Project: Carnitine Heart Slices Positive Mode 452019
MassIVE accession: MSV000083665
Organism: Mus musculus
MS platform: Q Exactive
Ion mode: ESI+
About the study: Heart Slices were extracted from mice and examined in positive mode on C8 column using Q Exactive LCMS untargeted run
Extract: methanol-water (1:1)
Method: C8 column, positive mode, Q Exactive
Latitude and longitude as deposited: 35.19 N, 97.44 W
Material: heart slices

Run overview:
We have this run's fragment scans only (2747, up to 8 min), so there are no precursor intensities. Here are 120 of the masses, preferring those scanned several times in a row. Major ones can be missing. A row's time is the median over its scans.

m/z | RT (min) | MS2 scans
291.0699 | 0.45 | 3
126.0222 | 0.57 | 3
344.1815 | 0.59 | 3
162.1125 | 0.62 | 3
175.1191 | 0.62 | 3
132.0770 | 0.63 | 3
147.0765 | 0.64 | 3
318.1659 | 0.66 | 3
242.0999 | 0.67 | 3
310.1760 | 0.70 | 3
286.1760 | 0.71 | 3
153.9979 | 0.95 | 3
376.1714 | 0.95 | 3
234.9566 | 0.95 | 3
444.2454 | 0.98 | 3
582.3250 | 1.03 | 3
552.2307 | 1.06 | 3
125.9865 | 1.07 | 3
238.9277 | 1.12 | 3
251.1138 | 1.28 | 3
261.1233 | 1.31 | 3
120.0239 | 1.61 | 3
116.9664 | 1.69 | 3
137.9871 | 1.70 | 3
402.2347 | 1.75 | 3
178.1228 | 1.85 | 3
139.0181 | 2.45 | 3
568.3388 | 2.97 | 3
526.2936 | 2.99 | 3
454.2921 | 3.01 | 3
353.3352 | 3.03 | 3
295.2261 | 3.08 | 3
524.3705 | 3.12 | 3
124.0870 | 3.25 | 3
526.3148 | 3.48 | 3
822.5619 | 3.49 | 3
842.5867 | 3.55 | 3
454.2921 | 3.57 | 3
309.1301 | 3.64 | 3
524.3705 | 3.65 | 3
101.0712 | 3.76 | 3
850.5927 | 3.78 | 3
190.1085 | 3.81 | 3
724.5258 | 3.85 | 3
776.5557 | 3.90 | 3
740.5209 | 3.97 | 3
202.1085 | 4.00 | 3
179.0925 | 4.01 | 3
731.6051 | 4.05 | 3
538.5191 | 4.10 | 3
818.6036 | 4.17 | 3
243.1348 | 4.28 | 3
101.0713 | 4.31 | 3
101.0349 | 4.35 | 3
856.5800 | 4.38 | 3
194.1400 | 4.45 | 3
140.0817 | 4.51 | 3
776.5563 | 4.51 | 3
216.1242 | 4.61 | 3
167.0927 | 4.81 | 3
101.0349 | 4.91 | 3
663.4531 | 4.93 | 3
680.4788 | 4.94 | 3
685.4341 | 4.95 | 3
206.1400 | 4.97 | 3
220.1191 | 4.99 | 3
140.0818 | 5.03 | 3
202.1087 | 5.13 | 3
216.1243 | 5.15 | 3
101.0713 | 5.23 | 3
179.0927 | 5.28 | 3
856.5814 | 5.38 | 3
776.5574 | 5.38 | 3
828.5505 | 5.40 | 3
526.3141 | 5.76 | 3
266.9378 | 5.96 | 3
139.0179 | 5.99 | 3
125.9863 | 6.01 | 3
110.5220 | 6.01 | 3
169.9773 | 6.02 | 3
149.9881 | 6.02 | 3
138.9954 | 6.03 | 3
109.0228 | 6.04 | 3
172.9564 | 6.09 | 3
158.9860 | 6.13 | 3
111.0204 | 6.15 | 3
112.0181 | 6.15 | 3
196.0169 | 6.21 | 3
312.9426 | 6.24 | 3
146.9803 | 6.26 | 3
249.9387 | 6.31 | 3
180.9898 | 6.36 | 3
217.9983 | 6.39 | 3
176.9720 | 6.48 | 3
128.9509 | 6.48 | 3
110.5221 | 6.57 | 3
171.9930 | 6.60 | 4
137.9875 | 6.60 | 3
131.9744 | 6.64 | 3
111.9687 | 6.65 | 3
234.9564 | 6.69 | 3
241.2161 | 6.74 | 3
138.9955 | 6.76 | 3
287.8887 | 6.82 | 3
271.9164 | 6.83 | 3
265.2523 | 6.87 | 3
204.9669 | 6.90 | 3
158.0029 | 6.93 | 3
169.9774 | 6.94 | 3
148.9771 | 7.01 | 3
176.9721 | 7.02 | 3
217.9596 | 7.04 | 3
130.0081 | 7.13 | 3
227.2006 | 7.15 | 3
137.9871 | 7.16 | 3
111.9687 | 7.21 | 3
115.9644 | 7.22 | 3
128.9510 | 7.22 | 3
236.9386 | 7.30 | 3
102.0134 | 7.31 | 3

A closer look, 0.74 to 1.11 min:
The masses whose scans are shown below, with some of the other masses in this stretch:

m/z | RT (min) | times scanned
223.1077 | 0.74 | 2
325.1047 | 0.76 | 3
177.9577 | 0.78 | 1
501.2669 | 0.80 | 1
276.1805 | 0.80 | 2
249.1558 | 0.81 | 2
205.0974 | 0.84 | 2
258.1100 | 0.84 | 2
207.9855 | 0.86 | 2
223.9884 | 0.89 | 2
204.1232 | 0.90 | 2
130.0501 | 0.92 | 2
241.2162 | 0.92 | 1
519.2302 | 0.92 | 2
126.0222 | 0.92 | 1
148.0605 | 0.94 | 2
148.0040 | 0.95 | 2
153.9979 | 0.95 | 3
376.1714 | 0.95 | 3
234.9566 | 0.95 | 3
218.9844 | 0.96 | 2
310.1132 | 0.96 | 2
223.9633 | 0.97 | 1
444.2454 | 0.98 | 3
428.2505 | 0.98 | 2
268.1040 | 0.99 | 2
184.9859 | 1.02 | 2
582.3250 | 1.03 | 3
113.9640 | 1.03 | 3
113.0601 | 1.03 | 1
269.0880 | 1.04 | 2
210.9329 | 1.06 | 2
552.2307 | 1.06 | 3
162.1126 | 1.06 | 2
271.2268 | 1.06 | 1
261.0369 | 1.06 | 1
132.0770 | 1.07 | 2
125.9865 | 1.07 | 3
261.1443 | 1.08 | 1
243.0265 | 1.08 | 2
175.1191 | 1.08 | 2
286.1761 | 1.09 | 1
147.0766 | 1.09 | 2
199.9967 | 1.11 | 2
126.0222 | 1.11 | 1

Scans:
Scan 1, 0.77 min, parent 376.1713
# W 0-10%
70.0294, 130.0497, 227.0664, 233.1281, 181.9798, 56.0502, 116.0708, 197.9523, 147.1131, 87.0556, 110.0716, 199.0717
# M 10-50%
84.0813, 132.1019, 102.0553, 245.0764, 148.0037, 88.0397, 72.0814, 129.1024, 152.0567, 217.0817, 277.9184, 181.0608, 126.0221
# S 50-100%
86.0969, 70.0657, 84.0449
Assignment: Likely formula C15H25N3O8 ([M+H]+, ion C15H26N3O8+).
Structure candidates for C15H25N3O8 [M+H]+, most likely first:
Asp-Glu-Ile, CCC(C)C(NC(=O)C(CCC(=O)O)NC(=O)C(N)CC(=O)O)C(=O)O: 0.12
Asp-Glu-Leu, CC(C)CC(NC(=O)C(CCC(=O)O)NC(=O)C(N)CC(=O)O)C(=O)O: 0.10
Glu-Asp-Leu, CC(C)CC(NC(=O)C(CC(=O)O)NC(=O)C(N)CCC(=O)O)C(=O)O: 0.03
something else: 0.75
Fragment ions:
m/z 56.0502 C3H6N+
m/z 70.0294 C3H4NO+
m/z 70.0657 C4H8N+
m/z 72.0814 C4H10N+
m/z 84.0449 C4H6NO+
m/z 84.0813 C5H10N+
m/z 86.0969 C5H12N+
m/z 87.0556 C3H7N2O+
m/z 88.0397 C3H6NO2+
m/z 102.0553 C4H8NO2+
m/z 110.0716 C5H8N3+
m/z 116.0708 C5H10NO2+
m/z 129.1024 C6H13N2O+
m/z 130.0497 C5H8NO3+
m/z 132.1019 C6H14NO2+
m/z 147.1131 C6H15N2O2+
m/z 152.0567 C4H10NO5+
m/z 181.0608 C8H9N2O3+ loss of C7H17NO5
m/z 199.0717 C8H11N2O4+ loss of C7H15NO4
m/z 217.0817 C8H13N2O5+ loss of C7H13NO3
m/z 227.0664 C9H11N2O5+ loss of C6H15NO3
m/z 233.1281 C13H17N2O2+
m/z 245.0764 C9H13N2O6+ loss of C6H13NO2

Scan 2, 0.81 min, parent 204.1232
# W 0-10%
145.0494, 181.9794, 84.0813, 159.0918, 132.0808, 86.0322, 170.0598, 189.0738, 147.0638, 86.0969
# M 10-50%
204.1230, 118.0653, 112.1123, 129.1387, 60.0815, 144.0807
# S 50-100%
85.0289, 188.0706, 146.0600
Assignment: Ion formula C9H18NO4+; adduct and structure open.

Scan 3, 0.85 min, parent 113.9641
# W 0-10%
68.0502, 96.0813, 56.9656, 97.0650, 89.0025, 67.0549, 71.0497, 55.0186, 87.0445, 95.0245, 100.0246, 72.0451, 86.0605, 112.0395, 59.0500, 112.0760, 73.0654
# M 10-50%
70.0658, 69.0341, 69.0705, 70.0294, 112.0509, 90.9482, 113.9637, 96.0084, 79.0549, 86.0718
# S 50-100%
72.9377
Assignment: No confident formula. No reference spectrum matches.

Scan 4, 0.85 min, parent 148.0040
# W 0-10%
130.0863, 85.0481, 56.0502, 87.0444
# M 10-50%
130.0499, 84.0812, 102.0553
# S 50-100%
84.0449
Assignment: Ion formula probably C2H7NNaO3S+. This spectrum alone may not be enough to confirm it. Much of the strong signal is not assigned to this ion.

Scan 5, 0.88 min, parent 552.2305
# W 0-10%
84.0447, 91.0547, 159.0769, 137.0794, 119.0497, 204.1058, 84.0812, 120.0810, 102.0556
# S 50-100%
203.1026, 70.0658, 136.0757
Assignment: Tentatively CC(NC(=O)C(N)CC(=O)O)C(=O)NC(Cc1ccc(O)cc1)C(=O)N1CCCC1C(=O)NC(CO)C(=O)O or a related isomer (C24H33N5O10, [M+H]+). Class: Polypeptides.
Structure candidates for C24H33N5O10 [M+H]+, most likely first:
CC(NC(=O)C(N)CC(=O)O)C(=O)NC(Cc1ccc(O)cc1)C(=O)N1CCCC1C(=O)NC(CO)C(=O)O: 0.24
NCC(=O)NC(CCC(=O)O)C(=O)NC(Cc1ccc(O)cc1)C(=O)N1CCCC1C(=O)NC(CO)C(=O)O (in silico): 0.03
something else: 0.73
Fragment ions:
m/z 70.0658 C4H8N+
m/z 84.0447 C4H6NO+
m/z 84.0812 C5H10N+
m/z 91.0547 C7H7+
m/z 119.0497 C8H7O+
m/z 120.0810 C8H10N+
m/z 136.0757 C8H10NO+
m/z 159.0769 C6H11N2O3+
m/z 203.1026 C8H15N2O4+

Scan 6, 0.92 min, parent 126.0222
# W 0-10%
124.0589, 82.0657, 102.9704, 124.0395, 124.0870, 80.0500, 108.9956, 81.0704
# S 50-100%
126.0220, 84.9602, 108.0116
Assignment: Ion formula C2H8NO3S+; adduct and structure open.

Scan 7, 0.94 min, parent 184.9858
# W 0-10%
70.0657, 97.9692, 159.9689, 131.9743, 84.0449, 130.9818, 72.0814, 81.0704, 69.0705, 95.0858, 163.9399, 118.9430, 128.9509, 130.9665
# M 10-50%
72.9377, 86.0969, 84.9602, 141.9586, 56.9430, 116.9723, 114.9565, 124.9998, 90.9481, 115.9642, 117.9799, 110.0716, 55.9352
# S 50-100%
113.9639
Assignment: Likely inorganic or metal-containing ion.

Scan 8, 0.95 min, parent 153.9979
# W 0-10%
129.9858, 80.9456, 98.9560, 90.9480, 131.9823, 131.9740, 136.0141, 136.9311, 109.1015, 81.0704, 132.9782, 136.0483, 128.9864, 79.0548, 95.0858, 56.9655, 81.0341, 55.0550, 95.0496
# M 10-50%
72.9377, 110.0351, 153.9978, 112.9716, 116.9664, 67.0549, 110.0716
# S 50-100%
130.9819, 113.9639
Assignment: Likely inorganic or metal-containing ion. This scan alone may not settle the call.

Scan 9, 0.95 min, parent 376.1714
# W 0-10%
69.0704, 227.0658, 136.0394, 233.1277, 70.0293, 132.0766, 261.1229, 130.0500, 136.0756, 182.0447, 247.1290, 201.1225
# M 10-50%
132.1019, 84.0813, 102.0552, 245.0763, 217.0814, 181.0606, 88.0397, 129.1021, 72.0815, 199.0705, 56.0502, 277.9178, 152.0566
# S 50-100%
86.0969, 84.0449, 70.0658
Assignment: Likely formula C15H25N3O8 ([M+H]+, ion C15H26N3O8+).
Structure candidates for C15H25N3O8 [M+H]+, most likely first:
Asp-Glu-Ile, CCC(C)C(NC(=O)C(CCC(=O)O)NC(=O)C(N)CC(=O)O)C(=O)O: 0.12
Asp-Glu-Leu, CC(C)CC(NC(=O)C(CCC(=O)O)NC(=O)C(N)CC(=O)O)C(=O)O: 0.10
Glu-Asp-Leu, CC(C)CC(NC(=O)C(CC(=O)O)NC(=O)C(N)CCC(=O)O)C(=O)O: 0.03
something else: 0.75
Fragment ions:
m/z 56.0502 C3H6N+
m/z 69.0704 C5H9+
m/z 70.0293 C3H4NO+
m/z 70.0658 C4H8N+
m/z 72.0815 C4H10N+
m/z 84.0449 C4H6NO+
m/z 84.0813 C5H10N+
m/z 86.0969 C5H12N+
m/z 88.0397 C3H6NO2+
m/z 102.0552 C4H8NO2+
m/z 129.1021 C6H13N2O+
m/z 130.0500 C5H8NO3+
m/z 132.0766 C4H10N3O2+
m/z 132.1019 C6H14NO2+
m/z 136.0394 C7H6NO2+
m/z 136.0756 C8H10NO+
m/z 152.0566 C4H10NO5+
m/z 181.0606 C8H9N2O3+ loss of C7H17NO5
m/z 182.0447 C8H8NO4+ loss of C7H18N2O4
m/z 227.0658 C9H11N2O5+ loss of C6H15NO3
m/z 245.0763 C9H13N2O6+ loss of C6H13NO2
m/z 247.1290 C10H19N2O5+ loss of C5H7NO3
m/z 261.1229 C14H17N2O3+

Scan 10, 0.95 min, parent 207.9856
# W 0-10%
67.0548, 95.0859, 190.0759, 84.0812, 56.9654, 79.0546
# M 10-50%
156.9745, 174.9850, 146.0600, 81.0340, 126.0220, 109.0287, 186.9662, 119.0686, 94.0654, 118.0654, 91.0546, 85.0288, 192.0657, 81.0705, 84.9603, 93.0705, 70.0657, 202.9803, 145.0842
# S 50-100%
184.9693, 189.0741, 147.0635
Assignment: No confident formula. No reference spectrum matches.

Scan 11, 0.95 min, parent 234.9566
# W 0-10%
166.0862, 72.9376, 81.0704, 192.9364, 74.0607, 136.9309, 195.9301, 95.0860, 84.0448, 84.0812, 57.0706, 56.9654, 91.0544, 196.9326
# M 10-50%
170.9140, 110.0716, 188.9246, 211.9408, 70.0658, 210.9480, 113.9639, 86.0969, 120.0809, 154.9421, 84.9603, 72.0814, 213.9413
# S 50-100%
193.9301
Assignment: Likely inorganic or metal-containing ion.

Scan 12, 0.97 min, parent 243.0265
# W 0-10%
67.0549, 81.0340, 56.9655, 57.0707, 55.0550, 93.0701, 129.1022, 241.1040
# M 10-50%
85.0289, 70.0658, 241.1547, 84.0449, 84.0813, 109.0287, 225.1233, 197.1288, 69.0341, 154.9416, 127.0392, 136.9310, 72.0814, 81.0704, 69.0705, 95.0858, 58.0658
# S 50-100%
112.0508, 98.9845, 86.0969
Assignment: Fragments with one fitting formula: 112.0508 C4H6N3O+, 109.0287 C6H5O2+, 85.0289 C4H5O2+, 84.0449 C4H6NO+, 81.0340 C5H5O+, 69.0341 C4H5O+, 57.0707 C4H9+, 55.0550 C4H7+. Commonly read as 84.0449 (glutamate or glutamine fragment), though other structures fit. No confident formula. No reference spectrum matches.

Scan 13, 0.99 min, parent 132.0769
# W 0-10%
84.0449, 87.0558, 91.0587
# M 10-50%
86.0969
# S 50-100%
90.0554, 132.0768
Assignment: [M+H]+ of C4H9N3O2, probably Creatine, CN(CC(=O)O)C(=N)N.
Structure candidates for C4H9N3O2 [M+H]+, most likely first:
Creatine, CN(CC(=O)O)C(=N)N: 0.89
something else: 0.11
Fragment ions:
m/z 87.0558 C3H7N2O+ loss of CH3NO
m/z 90.0554 C3H8NO2+ loss of CH2N2
m/z 132.0768 C4H10N3O2+ (precursor)

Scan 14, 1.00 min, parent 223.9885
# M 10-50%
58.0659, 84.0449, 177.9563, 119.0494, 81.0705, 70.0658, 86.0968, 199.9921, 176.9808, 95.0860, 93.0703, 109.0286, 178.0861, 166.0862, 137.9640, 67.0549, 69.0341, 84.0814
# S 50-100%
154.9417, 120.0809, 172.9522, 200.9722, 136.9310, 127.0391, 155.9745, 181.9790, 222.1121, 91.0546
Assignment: Likely inorganic or metal-containing ion. This scan alone may not settle the call.

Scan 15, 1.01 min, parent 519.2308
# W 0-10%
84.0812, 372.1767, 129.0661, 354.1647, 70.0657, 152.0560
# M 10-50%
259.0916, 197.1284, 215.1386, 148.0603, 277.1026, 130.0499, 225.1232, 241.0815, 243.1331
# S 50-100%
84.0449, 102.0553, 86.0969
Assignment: Likely formula C21H34N4O11 ([M+H]+, ion C21H35N4O11+).
Structure candidates for C21H34N4O11 [M+H]+, most likely first:
CC(C)CC(NC(=O)C(N)CCC(=O)O)C(=O)NC(CCC(=O)O)C(=O)NC(CCC(=O)O)C(=O)O (in silico): 0.15
something else: 0.85
Fragment ions:
m/z 70.0657 C4H8N+
m/z 84.0449 C4H6NO+
m/z 84.0812 C5H10N+
m/z 86.0969 C5H12N+
m/z 102.0553 C4H8NO2+
m/z 129.0661 C5H9N2O2+
m/z 130.0499 C5H8NO3+
m/z 148.0603 C5H10NO4+
m/z 197.1284 C10H17N2O2+
m/z 215.1386 C10H19N2O3+
m/z 225.1232 C11H17N2O3+
m/z 241.0815 C10H13N2O5+
m/z 277.1026 C10H17N2O7+
m/z 372.1767 C16H26N3O7+ loss of C5H9NO4

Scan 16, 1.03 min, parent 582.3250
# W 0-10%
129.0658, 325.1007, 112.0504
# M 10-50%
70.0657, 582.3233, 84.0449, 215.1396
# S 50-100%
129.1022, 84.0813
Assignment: Likely formula C26H43N7O8 ([M+H]+, ion C26H44N7O8+).
Structure candidates for C26H43N7O8 [M+H]+, most likely first:
CC(C)C(NC(=O)C1CCCN1C(=O)C(CCCCN)NC(=O)C(CCC(N)=O)NC(=O)C1CCC(=O)N1)C(=O)O (in silico): 0.21
something else: 0.79
Fragment ions:
m/z 70.0657 C4H8N+
m/z 84.0449 C4H6NO+
m/z 84.0813 C5H10N+
m/z 129.0658 C5H9N2O2+
m/z 129.1022 C6H13N2O+
m/z 215.1396 C10H19N2O3+
m/z 582.3233 C26H44N7O8+ (precursor)

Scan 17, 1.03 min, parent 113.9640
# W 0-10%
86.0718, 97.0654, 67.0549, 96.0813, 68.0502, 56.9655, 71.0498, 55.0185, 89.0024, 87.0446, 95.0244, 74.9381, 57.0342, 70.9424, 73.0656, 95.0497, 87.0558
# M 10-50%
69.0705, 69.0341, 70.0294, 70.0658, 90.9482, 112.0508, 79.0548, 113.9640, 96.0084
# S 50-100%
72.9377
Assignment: No confident formula. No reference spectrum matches.

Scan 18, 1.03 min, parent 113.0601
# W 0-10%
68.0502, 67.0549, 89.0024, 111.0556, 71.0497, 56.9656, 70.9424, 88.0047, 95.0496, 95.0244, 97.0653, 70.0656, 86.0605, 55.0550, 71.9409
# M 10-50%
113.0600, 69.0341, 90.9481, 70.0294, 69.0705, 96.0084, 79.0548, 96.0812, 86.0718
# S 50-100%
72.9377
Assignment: Ion formula probably C6H9O2+. Possibly formed in the source.

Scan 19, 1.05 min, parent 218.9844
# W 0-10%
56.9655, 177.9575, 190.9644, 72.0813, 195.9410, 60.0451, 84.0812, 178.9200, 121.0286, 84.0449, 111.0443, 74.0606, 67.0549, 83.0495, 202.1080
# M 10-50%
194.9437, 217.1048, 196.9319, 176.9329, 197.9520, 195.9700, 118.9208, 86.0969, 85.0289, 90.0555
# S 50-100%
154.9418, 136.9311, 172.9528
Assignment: Likely inorganic or metal-containing ion.

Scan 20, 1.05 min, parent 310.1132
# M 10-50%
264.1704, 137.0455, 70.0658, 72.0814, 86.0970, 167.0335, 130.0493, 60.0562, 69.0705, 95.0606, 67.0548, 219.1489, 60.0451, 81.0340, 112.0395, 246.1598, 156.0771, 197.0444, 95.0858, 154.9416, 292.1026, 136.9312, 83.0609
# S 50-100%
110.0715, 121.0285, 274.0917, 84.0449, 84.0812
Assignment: Ion formula C11H20NO9+; adduct and structure open. Class: Organooxygen compounds.
Fragment ions:
m/z 60.0451 C2H6NO+
m/z 67.0548 C5H7+
m/z 69.0705 C5H9+
m/z 70.0658 C4H8N+
m/z 72.0814 C4H10N+
m/z 81.0340 C5H5O+
m/z 84.0449 C4H6NO+
m/z 84.0812 C5H10N+
m/z 86.0970 C5H12N+
m/z 95.0858 C7H11+
m/z 112.0395 C5H6NO2+ loss of C6H14O7
m/z 121.0285 C7H5O2+
m/z 130.0493 C5H8NO3+ loss of C6H12O6
m/z 137.0455 C4H9O5+ loss of C7H11NO4
m/z 167.0335 C8H7O4+
m/z 197.0444 C9H9O5+
m/z 274.0917 C11H16NO7+ loss of 2 H2O
m/z 292.1026 C11H18NO8+ loss of H2O

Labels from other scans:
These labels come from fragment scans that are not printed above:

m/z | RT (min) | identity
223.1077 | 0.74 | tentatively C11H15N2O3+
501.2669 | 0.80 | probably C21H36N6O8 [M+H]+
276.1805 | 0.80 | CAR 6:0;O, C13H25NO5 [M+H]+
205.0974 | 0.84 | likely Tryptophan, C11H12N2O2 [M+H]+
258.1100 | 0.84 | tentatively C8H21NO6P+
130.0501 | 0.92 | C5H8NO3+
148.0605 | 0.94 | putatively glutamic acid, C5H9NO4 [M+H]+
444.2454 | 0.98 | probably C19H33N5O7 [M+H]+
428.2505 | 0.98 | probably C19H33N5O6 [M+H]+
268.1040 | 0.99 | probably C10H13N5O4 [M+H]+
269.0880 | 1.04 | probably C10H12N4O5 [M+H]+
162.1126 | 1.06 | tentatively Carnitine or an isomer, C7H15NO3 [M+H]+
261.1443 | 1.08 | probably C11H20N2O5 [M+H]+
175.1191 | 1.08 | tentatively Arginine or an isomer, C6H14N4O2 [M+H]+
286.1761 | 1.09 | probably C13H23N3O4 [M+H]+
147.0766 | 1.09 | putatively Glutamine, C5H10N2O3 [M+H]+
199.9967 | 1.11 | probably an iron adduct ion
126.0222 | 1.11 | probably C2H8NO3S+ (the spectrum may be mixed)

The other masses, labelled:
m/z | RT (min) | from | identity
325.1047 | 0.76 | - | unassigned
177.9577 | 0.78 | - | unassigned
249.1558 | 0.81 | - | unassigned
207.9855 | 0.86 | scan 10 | unassigned
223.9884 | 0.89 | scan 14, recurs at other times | probably an inorganic or metal-containing ion (perhaps background, or a peak's tail)
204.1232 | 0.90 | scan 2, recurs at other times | probably C9H18NO4+ (perhaps background, or a peak's tail)
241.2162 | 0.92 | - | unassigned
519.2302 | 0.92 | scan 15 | probably C21H34N4O11 [M+H]+
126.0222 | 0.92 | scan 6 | probably C2H8NO3S+
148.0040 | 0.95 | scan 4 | tentatively C2H7NNaO3S+ (the spectrum may be mixed)
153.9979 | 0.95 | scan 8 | probably an inorganic or metal-containing ion
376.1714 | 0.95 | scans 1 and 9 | probably C15H25N3O8 [M+H]+
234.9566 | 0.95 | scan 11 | probably an inorganic or metal-containing ion
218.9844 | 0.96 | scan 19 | probably an inorganic or metal-containing ion
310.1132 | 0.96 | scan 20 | C11H20NO9+
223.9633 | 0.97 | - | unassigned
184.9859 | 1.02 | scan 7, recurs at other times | probably an inorganic or metal-containing ion (perhaps background, or a peak's tail)
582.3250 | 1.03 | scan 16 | probably C26H43N7O8 [M+H]+
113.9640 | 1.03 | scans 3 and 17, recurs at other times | unassigned (perhaps background, or a peak's tail)
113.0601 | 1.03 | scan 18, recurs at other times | tentatively C6H9O2+ (perhaps background, or a peak's tail)
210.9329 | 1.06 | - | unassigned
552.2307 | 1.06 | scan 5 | tentatively CC(NC(=O)C(N)CC(=O)O)C(=O)NC(Cc1ccc(O)cc1)C(=O)N1CCCC1C(=O)NC(CO)C(=O)O or an isomer, C24H33N5O10 [M+H]+
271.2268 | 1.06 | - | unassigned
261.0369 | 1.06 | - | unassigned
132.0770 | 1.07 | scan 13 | likely Creatine, C4H9N3O2 [M+H]+
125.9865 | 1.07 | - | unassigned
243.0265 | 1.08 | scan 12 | unassigned